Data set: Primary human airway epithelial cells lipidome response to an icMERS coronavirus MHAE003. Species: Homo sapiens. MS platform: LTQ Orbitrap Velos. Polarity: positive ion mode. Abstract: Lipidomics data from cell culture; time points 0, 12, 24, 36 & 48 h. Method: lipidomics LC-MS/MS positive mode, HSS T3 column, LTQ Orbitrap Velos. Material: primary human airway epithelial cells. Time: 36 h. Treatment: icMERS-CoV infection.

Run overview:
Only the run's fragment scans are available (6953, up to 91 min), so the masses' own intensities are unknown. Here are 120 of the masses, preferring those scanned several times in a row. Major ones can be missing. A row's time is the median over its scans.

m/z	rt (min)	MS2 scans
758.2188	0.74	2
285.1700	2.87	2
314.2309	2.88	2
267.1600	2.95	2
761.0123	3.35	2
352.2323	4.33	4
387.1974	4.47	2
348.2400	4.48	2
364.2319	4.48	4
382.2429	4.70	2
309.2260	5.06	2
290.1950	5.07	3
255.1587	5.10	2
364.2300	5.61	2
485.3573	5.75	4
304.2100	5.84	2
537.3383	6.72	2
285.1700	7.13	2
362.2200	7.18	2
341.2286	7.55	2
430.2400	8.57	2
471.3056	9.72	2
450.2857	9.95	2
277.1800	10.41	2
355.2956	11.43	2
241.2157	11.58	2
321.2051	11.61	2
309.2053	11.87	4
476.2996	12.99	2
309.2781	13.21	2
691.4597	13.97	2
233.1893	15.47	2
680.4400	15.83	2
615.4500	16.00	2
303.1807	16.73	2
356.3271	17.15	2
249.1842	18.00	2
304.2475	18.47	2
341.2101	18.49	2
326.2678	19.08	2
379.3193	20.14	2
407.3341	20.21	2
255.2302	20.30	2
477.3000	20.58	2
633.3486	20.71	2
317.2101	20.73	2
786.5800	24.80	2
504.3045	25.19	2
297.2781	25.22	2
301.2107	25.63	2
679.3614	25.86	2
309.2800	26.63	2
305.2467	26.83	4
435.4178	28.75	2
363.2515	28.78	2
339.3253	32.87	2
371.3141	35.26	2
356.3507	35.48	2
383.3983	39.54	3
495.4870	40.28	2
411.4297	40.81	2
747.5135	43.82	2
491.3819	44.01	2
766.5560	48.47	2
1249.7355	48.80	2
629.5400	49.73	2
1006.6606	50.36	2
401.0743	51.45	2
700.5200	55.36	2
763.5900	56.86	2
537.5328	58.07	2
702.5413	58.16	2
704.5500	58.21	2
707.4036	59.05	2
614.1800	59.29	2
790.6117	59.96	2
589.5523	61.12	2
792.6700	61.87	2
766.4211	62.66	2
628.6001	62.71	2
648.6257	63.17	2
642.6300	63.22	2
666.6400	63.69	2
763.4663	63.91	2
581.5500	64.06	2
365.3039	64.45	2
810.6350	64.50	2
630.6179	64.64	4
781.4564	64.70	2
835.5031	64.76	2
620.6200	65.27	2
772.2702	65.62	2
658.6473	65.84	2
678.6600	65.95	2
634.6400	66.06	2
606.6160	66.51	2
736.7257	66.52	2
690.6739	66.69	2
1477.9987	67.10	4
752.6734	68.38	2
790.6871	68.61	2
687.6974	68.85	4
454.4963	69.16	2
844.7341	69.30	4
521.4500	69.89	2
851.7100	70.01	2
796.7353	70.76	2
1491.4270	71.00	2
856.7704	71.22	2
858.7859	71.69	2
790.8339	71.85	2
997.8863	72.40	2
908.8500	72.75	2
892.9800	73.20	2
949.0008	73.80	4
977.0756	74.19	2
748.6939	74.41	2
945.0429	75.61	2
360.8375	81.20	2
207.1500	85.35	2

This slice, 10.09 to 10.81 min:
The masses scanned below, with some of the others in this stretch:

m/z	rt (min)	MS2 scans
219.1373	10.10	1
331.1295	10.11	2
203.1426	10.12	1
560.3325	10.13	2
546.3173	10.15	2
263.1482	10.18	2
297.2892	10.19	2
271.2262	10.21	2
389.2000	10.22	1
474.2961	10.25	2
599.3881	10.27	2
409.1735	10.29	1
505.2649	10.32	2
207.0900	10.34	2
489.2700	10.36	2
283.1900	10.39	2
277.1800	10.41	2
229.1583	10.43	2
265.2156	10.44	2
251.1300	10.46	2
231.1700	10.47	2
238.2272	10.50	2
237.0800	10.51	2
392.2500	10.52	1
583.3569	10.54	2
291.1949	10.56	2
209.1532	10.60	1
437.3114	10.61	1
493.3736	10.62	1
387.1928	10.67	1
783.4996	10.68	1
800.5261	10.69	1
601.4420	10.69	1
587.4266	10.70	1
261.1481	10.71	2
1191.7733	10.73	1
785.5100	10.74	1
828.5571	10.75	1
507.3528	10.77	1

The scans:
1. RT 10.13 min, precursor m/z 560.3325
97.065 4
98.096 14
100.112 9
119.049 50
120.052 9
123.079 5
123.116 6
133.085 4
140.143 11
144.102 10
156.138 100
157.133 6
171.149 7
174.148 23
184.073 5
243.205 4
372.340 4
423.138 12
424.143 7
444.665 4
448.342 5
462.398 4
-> Small ions: 171.149 C9H19N2O+, 157.133 C8H17N2O+, 156.138 C9H18NO+, 144.102 C7H14NO2+, 140.143 C9H18N+, 123.116 C9H15+, 100.112 C6H14N+, 98.096 C6H12N+.

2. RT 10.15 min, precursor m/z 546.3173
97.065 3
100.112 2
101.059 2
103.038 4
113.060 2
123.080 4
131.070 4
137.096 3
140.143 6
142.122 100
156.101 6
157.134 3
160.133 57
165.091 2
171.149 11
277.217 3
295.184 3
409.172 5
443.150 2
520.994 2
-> Small ions: 160.133 C8H18NO2+, 142.122 C8H16NO+, 140.143 C9H18N+.

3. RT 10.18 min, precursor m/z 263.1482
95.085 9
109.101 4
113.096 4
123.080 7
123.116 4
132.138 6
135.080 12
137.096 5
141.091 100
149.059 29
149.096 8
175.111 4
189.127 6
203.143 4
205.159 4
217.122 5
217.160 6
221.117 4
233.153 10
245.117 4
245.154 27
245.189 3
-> Formula candidates: C12H23O6+ 0.39. Small ions: 141.091 C8H13O2+, 132.138 C7H18NO+, 95.085 C7H11+.

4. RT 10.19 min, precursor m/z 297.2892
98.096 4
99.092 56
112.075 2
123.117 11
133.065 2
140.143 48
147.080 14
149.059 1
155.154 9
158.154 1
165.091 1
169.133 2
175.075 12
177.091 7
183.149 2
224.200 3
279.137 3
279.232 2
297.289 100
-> Likely formula C18H36N2O ([M+H]+, ion C18H37N2O+). Confidence 0.86.
Peaks:
297.289: precursor
224.200: C14H26NO+
169.133: C9H17N2O+
155.154: C9H19N2+
140.143: C9H18N+
123.117: C9H15+
99.092: C5H11N2+
98.096: C6H12N+
Candidates for C18H36N2O [M+H]+, with the chance of each:
N-(2,2,6,6-tetramethylpiperidin-4-yl)nonanamide, CCCCCCCCC(=O)NC1CC(C)(C)NC(C)(C)C1: 16%
CC1(C)CC(OC2CC(C)(C)NC(C)(C)C2)CC(C)(C)N1: 14%
CC1(C)CCCC(C)(C)N1N1C(C)(C)CC(O)CC1(C)C: 10%
something else: 60%

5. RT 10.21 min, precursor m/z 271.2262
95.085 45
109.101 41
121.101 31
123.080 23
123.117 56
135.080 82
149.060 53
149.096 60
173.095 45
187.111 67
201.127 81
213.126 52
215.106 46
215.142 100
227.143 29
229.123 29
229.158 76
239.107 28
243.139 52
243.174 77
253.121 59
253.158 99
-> Small ions: 123.117 C9H15+, 109.101 C8H13+, 95.085 C7H11+.

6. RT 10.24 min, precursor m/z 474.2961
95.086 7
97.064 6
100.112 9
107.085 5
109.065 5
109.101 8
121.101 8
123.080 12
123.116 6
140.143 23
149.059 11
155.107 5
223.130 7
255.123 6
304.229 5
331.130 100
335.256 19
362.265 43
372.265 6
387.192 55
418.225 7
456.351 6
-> Small ions: 155.107 C9H15O2+, 140.143 C9H18N+, 123.116 C9H15+, 123.080 C8H11O+, 121.101 C9H13+, 109.101 C8H13+, 107.085 C8H11+, 100.112 C6H14N+, 97.064 C6H9O+, 95.086 C7H11+.

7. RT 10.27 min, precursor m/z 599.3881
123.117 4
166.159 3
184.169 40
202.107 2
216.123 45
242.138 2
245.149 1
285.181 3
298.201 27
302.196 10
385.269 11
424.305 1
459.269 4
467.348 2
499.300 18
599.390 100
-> Formula candidates: C31H55N2O9+ 0.62. Under C31H55N2O9+: assigned product ions: 499.300 C25H43N2O8+, 467.348 C26H47N2O5+, 459.269 C22H39N2O8+, 385.269 C20H37N2O5+, 302.196 C15H28NO5+, 298.201 C16H28NO4+, 285.181 C14H25N2O4+, 242.138 C12H20NO4+, 216.123 C10H18NO4+, 202.107 C9H16NO4+, 184.169 C11H22NO+, 166.159 C11H20N+, 123.117 C9H15+.

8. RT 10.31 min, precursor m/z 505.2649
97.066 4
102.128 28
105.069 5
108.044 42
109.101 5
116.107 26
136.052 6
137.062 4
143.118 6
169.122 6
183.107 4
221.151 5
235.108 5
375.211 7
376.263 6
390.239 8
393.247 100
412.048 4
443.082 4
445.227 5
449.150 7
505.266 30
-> Formula candidates: C23H42N2O8P+ 0.37. Small ions: 169.122 C10H17O2+, 143.118 C7H15N2O+, 116.107 C6H14NO+, 108.044 C6H6NO+, 102.128 C6H16N+.

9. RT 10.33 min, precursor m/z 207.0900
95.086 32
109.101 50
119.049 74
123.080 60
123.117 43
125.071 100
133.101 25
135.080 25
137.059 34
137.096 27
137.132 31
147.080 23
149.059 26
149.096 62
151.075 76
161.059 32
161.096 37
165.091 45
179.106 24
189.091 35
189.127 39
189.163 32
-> Small ions: 149.096 C10H13O+, 137.096 C9H13O+, 135.080 C9H11O+, 133.101 C10H13+, 95.086 C7H11+.

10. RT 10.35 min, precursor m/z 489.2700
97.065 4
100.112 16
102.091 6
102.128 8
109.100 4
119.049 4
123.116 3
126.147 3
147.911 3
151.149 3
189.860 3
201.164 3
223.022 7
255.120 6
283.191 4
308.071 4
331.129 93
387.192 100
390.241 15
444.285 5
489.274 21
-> Small ions: 102.128 C6H16N+, 102.091 C5H12NO+, 100.112 C6H14N+.

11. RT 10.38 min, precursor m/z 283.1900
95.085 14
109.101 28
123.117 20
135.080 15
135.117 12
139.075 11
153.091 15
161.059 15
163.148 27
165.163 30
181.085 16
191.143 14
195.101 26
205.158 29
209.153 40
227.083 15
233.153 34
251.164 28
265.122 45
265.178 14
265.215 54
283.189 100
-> Likely formula C16H26O4 ([M+H]+, ion C16H27O4+). Confidence 0.84.
Peaks:
283.189: precursor
265.178: C16H25O3+
251.164: C15H23O3+
233.153: C15H21O2+
209.153: C13H21O2+
205.158: C14H21O+
195.101: C11H15O3+
191.143: C13H19O+
181.085: C10H13O3+
165.163: C12H21+
163.148: C12H19+
153.091: C9H13O2+
139.075: C8H11O2+
135.117: C10H15+
135.080: C9H11O+
123.117: C9H15+
109.101: C8H13+
95.085: C7H11+

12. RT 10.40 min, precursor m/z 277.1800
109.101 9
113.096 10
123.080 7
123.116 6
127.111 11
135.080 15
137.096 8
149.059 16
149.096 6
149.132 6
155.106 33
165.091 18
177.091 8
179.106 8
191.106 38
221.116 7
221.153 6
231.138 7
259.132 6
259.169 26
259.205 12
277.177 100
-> Formula candidates: C17H25O3+ 0.82. Under C17H25O3+: peaks explained: 259.169 C17H23O2+, 231.138 C15H19O2+, 221.153 C14H21O2+, 221.116 C13H17O3+, 191.106 C12H15O2+, 179.106 C11H15O2+, 177.091 C11H13O2+, 165.091 C10H13O2+, 155.106 C9H15O2+, 149.132 C11H17+, 149.096 C10H13O+, 149.059 C9H9O2+, 137.096 C9H13O+, 135.080 C9H11O+, 127.111 C8H15O+, 123.116 C9H15+, 123.080 C8H11O+, 113.096 C7H13O+, 109.101 C8H13+. Neutral losses: C2H6O to 231.138.

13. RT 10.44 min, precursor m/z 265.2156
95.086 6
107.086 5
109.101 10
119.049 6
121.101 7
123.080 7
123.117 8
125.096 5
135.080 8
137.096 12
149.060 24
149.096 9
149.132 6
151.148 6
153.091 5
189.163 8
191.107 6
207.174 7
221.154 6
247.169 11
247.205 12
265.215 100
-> Best ion formula, uncertain: C17H29O2+. Confidence 0.76.
Peaks:
265.215: precursor
247.205: C17H27O+
221.154: C14H21O2+
207.174: C14H23O+
189.163: C14H21+
153.091: C9H13O2+
151.148: C11H19+
149.132: C11H17+
149.096: C10H13O+
137.096: C9H13O+
135.080: C9H11O+
125.096: C8H13O+
123.117: C9H15+
123.080: C8H11O+
121.101: C9H13+
119.049: C8H7O+
109.101: C8H13+
107.086: C8H11+
95.086: C7H11+

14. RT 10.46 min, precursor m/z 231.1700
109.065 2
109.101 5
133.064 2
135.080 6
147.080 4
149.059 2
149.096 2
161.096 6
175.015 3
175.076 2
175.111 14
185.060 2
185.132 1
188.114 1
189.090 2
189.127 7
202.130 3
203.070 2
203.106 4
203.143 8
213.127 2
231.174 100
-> Small ions: 109.101 C8H13+, 109.065 C7H9O+.

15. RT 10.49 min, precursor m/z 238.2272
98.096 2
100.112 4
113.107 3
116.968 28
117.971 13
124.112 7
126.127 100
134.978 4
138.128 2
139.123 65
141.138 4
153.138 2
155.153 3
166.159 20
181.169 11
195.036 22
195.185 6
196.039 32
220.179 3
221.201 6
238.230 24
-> Best ion formula, uncertain: C14H28N3+. Confidence 0.51.
Peaks:
238.230: precursor
221.201: C14H25N2+
195.185: C12H23N2+
181.169: C11H21N2+
166.159: C11H20N+
139.123: C8H15N2+
126.127: C8H16N+
124.112: C8H14N+

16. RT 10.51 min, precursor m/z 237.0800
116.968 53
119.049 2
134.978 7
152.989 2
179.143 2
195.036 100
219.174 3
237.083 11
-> Likely inorganic or metal-containing ion. Confidence 0.93.

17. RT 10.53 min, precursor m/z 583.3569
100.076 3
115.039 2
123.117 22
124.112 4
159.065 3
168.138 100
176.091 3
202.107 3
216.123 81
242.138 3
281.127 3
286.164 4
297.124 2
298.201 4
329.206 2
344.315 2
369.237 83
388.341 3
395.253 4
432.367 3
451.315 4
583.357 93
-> Formula candidates: C30H51N2O9+ 0.51. Under C30H51N2O9+: peaks explained: 369.237 C19H33N2O5+, 286.164 C14H24NO5+, 216.123 C10H18NO4+, 168.138 C10H18NO+, 123.117 C9H15+.

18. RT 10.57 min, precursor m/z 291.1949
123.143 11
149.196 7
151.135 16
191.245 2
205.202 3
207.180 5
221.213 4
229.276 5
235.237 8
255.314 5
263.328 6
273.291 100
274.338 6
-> Composition C18H27O3+; not identified further. This scan alone may not settle the call. Some main peaks are unassigned, so the spectrum may be mixed.

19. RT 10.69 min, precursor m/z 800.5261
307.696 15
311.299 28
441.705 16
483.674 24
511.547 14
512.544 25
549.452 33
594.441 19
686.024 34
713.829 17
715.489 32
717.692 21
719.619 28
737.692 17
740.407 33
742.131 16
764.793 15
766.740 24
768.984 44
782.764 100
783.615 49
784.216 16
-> Best ion formula, uncertain: C42H70N7O8+. This ion alone may not settle the call. Some main peaks are unassigned, so the spectrum may be mixed.

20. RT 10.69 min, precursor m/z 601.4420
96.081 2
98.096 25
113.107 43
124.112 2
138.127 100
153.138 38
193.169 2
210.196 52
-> Small ions: 153.138 C9H17N2+, 138.127 C9H16N+, 113.107 C6H13N2+, 98.096 C6H12N+.

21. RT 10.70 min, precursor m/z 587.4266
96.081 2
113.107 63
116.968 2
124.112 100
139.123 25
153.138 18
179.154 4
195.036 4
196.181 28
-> Small ions: 153.138 C9H17N2+, 139.123 C8H15N2+, 124.112 C8H14N+, 113.107 C6H13N2+.

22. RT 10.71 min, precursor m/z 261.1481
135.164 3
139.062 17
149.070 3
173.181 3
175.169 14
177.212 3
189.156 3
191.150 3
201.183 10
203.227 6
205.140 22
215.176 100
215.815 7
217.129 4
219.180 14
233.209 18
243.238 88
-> Composition C16H21O3+; not identified further. This scan alone may not settle the call. Some main peaks are unassigned, so the spectrum may be mixed.

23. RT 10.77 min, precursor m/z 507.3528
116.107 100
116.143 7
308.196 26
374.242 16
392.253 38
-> Formula candidates: C27H47N4O5+ 0.15. Small ions: 116.143 C7H18N+, 116.107 C6H14NO+.

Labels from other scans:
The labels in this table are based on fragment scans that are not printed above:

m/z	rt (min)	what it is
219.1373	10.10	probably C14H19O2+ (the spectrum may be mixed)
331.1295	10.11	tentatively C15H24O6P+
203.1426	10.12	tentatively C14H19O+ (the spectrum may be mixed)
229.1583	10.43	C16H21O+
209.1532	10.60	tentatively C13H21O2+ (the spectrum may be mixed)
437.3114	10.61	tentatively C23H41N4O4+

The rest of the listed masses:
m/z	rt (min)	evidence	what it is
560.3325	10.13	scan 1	unknown
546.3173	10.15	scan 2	unknown
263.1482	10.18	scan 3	unknown
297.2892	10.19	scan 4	probably C18H36N2O [M+H]+
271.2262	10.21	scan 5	unknown
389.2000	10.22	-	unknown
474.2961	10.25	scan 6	unknown
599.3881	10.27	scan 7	unknown
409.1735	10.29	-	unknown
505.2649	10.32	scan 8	unknown
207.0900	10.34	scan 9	unknown
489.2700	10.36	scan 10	unknown
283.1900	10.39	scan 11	probably C16H26O4 [M+H]+
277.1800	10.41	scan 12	unknown
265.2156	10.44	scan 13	tentatively C17H29O2+
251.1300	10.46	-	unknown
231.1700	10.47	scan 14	unknown
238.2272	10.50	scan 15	tentatively C14H28N3+
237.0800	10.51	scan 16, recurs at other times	probably an inorganic or metal-containing ion (perhaps background, or a peak's tail)
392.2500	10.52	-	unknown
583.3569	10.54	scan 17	unknown
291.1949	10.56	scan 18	probably C18H27O3+ (the spectrum may be mixed)
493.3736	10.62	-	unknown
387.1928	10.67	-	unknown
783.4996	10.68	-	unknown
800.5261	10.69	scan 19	tentatively C42H70N7O8+ (the spectrum may be mixed)
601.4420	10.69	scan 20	unknown
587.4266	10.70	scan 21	unknown
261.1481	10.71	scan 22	probably C16H21O3+ (the spectrum may be mixed)
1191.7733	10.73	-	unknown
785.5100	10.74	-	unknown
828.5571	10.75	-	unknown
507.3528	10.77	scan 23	unknown